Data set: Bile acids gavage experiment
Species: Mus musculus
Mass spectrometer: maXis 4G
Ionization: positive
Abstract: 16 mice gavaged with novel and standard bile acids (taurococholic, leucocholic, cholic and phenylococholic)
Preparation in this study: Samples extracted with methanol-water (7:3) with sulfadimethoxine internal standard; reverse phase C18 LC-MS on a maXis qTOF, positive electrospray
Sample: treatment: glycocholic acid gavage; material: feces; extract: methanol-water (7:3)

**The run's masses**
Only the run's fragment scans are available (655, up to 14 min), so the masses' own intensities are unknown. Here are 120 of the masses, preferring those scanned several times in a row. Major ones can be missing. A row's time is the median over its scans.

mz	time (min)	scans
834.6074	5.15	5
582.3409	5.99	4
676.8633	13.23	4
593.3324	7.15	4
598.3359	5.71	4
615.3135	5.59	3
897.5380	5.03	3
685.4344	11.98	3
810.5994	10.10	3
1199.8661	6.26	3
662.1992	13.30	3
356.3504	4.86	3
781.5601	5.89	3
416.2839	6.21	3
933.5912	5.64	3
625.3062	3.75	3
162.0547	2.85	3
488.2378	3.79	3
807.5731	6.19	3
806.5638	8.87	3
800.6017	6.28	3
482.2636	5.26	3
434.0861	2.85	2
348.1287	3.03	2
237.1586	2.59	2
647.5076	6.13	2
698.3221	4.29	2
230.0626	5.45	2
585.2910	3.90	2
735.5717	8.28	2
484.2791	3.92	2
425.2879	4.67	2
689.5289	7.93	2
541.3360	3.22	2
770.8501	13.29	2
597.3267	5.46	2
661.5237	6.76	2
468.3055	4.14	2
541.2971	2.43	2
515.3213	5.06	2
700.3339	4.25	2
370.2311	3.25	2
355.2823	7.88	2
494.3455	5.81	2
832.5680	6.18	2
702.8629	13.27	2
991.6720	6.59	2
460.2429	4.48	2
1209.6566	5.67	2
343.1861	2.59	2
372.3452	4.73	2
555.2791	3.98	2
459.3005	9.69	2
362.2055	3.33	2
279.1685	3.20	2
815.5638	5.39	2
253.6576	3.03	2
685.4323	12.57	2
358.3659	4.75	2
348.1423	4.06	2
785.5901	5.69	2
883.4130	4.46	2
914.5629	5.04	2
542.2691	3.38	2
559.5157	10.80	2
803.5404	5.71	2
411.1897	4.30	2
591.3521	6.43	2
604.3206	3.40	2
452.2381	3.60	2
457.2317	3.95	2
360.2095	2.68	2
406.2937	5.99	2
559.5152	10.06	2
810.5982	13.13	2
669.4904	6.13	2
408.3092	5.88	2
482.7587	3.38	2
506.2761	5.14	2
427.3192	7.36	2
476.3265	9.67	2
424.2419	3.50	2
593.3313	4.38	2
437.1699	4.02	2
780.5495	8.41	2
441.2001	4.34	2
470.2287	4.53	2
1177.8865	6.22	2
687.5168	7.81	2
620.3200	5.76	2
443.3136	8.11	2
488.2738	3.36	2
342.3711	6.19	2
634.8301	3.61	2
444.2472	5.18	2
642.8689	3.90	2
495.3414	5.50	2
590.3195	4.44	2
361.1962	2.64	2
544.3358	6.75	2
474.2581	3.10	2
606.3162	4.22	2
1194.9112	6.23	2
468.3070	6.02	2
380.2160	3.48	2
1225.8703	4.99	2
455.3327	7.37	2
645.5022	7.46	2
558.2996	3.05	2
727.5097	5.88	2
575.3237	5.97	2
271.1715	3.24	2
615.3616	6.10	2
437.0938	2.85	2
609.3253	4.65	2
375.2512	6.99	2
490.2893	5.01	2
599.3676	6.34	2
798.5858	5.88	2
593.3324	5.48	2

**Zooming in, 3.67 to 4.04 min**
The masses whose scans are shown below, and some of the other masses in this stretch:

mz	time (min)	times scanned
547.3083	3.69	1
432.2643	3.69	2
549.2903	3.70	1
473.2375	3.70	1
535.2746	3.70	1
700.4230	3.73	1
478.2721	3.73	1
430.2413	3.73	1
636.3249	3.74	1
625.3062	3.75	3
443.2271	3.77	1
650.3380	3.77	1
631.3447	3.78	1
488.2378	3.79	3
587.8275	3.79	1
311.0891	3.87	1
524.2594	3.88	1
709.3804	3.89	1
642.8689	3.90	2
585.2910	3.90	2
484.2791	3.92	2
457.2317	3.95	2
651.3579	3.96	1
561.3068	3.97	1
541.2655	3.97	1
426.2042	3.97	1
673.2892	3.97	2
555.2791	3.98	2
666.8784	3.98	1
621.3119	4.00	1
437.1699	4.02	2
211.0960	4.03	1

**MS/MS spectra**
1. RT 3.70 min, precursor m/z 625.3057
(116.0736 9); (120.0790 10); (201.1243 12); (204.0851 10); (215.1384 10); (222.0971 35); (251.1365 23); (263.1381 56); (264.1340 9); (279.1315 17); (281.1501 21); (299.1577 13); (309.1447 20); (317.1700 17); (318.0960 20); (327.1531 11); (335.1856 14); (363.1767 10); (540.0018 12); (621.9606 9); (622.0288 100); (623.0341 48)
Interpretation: Likely formula C29H44N4O11 ([M+H]+, ion C29H45N4O11+). (p = 0.70)

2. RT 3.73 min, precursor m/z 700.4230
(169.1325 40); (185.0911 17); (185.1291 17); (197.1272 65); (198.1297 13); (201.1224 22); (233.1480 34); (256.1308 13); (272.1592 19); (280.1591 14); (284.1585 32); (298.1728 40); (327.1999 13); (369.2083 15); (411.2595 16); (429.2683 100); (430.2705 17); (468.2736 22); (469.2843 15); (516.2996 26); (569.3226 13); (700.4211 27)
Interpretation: Ion formula probably C32H58N7O10+. (p = 0.59)

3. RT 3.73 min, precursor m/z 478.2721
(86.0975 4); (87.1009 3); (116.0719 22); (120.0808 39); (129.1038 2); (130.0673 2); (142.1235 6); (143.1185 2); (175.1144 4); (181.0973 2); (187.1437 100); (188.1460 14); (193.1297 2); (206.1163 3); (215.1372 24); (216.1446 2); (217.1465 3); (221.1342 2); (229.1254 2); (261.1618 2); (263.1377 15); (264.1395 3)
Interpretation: Low-mass fragments fit 142.1235 C8H16NO+, 120.0808 C8H10N+, 116.0719 C5H10NO2+.

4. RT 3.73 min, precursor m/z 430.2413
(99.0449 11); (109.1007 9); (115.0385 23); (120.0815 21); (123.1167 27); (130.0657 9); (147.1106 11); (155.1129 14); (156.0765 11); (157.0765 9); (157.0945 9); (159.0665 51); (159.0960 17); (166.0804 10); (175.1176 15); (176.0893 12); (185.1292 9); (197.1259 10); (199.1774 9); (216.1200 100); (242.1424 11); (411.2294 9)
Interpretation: Ion formula probably C22H32N5O4+. A better scan would help confirm this.

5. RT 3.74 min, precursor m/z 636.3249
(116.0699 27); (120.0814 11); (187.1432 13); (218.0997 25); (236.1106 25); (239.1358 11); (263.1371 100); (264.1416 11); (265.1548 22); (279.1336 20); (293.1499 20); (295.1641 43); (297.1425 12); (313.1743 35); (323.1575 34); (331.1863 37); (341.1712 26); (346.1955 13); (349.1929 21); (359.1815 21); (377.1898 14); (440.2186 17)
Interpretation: Low-mass fragments fit 120.0814 C8H10N+, 116.0699 C5H10NO2+.

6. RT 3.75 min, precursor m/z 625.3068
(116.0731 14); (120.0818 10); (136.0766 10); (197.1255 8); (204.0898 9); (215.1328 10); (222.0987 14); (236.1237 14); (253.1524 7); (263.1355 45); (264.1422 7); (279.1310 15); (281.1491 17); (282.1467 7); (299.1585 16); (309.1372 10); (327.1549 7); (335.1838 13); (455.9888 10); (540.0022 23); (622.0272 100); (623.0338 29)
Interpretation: Ion formula probably C29H45N4O11+. A better scan would help confirm this. Much of the strong signal is not assigned to this ion.

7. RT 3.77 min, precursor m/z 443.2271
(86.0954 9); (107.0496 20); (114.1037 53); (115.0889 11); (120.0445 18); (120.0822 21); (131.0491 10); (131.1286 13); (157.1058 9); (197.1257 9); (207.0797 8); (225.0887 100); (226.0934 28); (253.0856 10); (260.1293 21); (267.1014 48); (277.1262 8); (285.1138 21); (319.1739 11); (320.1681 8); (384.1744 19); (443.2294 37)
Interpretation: Fragments: 285.1138 C17H17O4+, 267.1014 C17H15O3+, 260.1293 C15H18NO3+, 225.0887 C10H13N2O4+, 114.1037 C5H12N3+, 107.0496 C7H7O+. Likely formula C23H30N4O5 ([M+H]+, ion C23H31N4O5+). (p = 0.84)

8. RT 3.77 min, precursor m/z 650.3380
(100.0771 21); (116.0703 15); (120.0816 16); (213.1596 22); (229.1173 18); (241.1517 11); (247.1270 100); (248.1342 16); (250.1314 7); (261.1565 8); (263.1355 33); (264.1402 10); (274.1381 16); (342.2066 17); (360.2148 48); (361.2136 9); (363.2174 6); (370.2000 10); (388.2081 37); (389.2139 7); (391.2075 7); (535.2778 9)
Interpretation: Likely formula C31H47N5O10 ([M+H]+, ion C31H48N5O10+). (p = 0.79) Likely class: Carboxylic acids and derivatives.

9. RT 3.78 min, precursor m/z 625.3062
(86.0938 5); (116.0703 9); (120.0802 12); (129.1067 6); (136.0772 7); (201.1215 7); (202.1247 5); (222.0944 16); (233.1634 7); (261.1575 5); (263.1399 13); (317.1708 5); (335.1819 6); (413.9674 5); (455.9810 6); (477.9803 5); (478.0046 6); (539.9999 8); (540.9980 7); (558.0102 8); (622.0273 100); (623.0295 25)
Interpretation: Ion formula probably C29H45N4O11+. A better scan would help confirm this. Much of the strong signal is not assigned to this ion.

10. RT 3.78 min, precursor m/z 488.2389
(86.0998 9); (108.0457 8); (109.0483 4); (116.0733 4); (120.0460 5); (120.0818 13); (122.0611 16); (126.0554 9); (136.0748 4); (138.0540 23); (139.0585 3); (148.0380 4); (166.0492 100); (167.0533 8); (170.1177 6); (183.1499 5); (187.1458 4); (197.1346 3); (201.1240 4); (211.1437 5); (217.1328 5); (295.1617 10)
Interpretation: Low-mass fragments fit 122.0611 C7H8NO+, 120.0818 C8H10N+, 108.0457 C6H6NO+.

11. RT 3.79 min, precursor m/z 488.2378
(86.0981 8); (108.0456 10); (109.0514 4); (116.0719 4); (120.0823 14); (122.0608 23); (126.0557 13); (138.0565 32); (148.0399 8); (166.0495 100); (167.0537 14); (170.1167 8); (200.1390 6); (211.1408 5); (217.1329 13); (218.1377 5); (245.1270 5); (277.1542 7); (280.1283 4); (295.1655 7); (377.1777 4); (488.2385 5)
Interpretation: Low-mass fragments fit 126.0557 C6H8NO2+, 122.0608 C7H8NO+, 108.0456 C6H6NO+.

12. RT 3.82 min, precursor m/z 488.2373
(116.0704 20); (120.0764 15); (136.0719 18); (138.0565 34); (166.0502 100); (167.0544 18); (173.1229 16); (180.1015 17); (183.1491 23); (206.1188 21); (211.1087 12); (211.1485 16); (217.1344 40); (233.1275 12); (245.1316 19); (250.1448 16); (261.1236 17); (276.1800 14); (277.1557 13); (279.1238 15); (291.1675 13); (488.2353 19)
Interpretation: Low-mass fragments fit 116.0704 C5H10NO2+.

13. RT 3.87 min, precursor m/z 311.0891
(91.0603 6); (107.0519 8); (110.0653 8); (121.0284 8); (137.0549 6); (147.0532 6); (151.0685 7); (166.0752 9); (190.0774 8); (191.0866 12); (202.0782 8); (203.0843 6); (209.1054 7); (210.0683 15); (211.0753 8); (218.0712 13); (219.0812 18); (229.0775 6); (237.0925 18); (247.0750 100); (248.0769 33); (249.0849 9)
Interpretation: Neutral losses: CH2O2 + H2O to 247.0750. Fragments: 247.0750 C17H11O2+, 237.0925 C16H13O2+, 219.0812 C16H11O+, 211.0753 C14H11O2+, 191.0866 C15H11+, 121.0284 C7H5O2+. Ion formula probably C18H15O5+. (p = 0.70)

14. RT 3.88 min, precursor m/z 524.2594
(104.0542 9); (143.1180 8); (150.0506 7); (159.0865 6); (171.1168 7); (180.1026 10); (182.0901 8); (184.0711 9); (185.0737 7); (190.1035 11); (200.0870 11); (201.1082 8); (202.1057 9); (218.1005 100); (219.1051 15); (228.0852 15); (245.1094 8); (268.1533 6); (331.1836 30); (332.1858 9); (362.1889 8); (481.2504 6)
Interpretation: Likely formula C25H43NO7S ([M+Na]+, ion C25H43NNaO7S+). A better scan would help confirm this. (p = 0.72)

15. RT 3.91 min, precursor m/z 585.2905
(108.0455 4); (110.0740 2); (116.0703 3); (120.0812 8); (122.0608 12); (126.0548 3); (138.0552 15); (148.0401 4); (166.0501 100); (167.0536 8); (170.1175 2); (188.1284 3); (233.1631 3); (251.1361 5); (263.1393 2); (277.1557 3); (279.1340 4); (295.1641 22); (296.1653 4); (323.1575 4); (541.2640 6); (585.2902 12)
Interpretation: Low-mass fragments fit 122.0608 C7H8NO+, 120.0812 C8H10N+.

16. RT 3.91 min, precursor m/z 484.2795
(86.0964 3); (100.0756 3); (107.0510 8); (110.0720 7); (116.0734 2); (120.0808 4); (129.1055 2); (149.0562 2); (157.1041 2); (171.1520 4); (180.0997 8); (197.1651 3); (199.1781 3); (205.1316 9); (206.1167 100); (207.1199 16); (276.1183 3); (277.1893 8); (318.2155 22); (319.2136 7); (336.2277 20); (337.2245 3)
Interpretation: Fragments: 336.2277 C18H30N3O3+, 206.1167 C12H16NO2+, 120.0808 C8H10N+, 110.0720 C5H8N3+. Tentatively CC(=O)NCCCCN(CCCNC(=O)CCc1ccc(O)cc1)C(=O)CCc1ccc(O)cc1 (C27H37N3O5, [M+H]+). (p = 0.62).
Structure candidates for C27H37N3O5 [M+H]+, most likely first:
  CC(=O)NCCCCN(CCCNC(=O)CCc1ccc(O)cc1)C(=O)CCc1ccc(O)cc1, p=62%
  none of these, p=38%

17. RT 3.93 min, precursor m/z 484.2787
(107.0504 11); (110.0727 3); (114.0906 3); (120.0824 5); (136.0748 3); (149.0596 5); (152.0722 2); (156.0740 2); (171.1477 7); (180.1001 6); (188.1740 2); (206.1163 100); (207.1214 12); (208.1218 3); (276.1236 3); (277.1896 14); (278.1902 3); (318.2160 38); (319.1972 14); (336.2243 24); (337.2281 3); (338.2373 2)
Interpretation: Tentatively CC(=O)NCCCCN(CCCNC(=O)CCc1ccc(O)cc1)C(=O)CCc1ccc(O)cc1 (C27H37N3O5, [M+H]+). (p = 0.63).
Structure candidates for C27H37N3O5 [M+H]+, most likely first:
  CC(=O)NCCCCN(CCCNC(=O)CCc1ccc(O)cc1)C(=O)CCc1ccc(O)cc1, p=63%
  none of these, p=37%

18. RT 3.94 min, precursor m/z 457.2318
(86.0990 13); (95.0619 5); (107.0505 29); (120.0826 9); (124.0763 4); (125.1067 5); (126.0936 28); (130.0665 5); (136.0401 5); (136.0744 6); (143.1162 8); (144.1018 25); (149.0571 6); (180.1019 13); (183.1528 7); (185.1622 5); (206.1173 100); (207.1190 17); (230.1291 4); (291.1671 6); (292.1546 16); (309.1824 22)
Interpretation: Ion formula probably C25H33N2O6+. (p = 0.50).
Structure candidates for C25H32N2O6 [M+H]+, most likely first:
  O=C(O)CCCN(CCCNC(=O)CCc1ccc(O)cc1)C(=O)CCc1ccc(O)cc1 (in silico), p=12%
  none of these, p=88%

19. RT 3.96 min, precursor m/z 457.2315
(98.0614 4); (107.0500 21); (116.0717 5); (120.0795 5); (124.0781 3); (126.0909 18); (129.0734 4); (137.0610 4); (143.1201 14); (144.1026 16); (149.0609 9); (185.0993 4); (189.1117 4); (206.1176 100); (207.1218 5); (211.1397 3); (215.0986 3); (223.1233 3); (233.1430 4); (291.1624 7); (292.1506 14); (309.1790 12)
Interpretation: Ion formula probably C25H33N2O6+. (p = 0.53)

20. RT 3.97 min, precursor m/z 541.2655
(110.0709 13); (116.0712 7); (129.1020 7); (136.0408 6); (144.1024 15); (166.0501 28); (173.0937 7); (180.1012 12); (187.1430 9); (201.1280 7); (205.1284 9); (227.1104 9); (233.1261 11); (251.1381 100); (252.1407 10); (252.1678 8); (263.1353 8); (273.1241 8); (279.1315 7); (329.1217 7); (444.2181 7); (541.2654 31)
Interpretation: Low-mass fragments fit 116.0712 C5H10NO2+, 110.0709 C5H8N3+.

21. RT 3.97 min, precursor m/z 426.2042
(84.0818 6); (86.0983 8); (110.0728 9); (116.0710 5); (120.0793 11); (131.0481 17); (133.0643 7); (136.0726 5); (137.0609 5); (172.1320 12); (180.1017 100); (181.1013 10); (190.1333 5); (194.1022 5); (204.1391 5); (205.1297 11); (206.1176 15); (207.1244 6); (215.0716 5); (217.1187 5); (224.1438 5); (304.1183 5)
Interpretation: Low-mass fragments fit 137.0609 C8H9O2+, 116.0710 C5H10NO2+, 84.0818 C5H10N+.

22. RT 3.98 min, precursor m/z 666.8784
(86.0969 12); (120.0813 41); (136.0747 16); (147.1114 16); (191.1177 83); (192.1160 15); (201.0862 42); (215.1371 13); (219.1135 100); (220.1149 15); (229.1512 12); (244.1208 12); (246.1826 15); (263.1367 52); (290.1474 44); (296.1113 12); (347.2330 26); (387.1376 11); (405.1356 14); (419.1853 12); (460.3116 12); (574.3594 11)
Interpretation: Low-mass fragments fit 120.0813 C8H10N+, 86.0969 C5H12N+.

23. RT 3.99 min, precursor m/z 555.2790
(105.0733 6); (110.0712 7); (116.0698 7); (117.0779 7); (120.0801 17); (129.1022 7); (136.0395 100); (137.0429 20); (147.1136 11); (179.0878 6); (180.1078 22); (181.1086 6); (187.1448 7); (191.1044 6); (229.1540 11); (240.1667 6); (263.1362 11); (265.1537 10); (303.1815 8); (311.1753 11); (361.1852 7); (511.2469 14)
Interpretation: Low-mass fragments fit 116.0698 C5H10NO2+.

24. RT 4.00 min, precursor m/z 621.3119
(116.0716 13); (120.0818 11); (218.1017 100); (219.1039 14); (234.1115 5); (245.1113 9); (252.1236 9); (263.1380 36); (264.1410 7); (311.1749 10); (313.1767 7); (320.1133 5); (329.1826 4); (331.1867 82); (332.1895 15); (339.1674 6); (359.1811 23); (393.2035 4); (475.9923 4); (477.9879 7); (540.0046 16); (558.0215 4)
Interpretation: Fragments: 331.1867 C15H27N2O6+, 263.1380 C14H19N2O3+. Likely formula C30H44N4O10 ([M+H]+, ion C30H45N4O10+). (p = 0.92)

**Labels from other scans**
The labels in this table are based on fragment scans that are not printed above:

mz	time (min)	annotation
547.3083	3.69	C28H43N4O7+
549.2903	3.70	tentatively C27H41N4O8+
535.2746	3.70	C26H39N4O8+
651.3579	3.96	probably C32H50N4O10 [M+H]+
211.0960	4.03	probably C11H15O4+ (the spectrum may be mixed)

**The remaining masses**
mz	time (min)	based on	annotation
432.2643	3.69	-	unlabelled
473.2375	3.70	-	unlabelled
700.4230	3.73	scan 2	tentatively C32H58N7O10+
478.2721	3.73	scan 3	unlabelled
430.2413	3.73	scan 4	tentatively C22H32N5O4+
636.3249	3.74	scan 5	unlabelled
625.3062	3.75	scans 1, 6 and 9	probably C29H44N4O11 [M+H]+
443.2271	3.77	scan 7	probably C23H30N4O5 [M+H]+
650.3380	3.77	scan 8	probably C31H47N5O10 [M+H]+
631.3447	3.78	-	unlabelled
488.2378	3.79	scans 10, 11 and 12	unlabelled
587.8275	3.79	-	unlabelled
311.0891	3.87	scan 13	tentatively C18H15O5+
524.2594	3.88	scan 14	probably C25H43NO7S [M+Na]+
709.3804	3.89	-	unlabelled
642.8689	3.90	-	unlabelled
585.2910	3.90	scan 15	unlabelled
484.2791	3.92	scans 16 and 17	tentatively CC(=O)NCCCCN(CCCNC(=O)CCc1ccc(O)cc1)C(=O)CCc1ccc(O)cc1, C27H37N3O5 [M+H]+
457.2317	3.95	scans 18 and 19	tentatively C25H33N2O6+
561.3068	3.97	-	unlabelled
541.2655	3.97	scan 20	unlabelled
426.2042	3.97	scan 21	unlabelled
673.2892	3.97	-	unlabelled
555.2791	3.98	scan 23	unlabelled
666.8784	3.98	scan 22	unlabelled
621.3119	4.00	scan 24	probably C30H44N4O10 [M+H]+
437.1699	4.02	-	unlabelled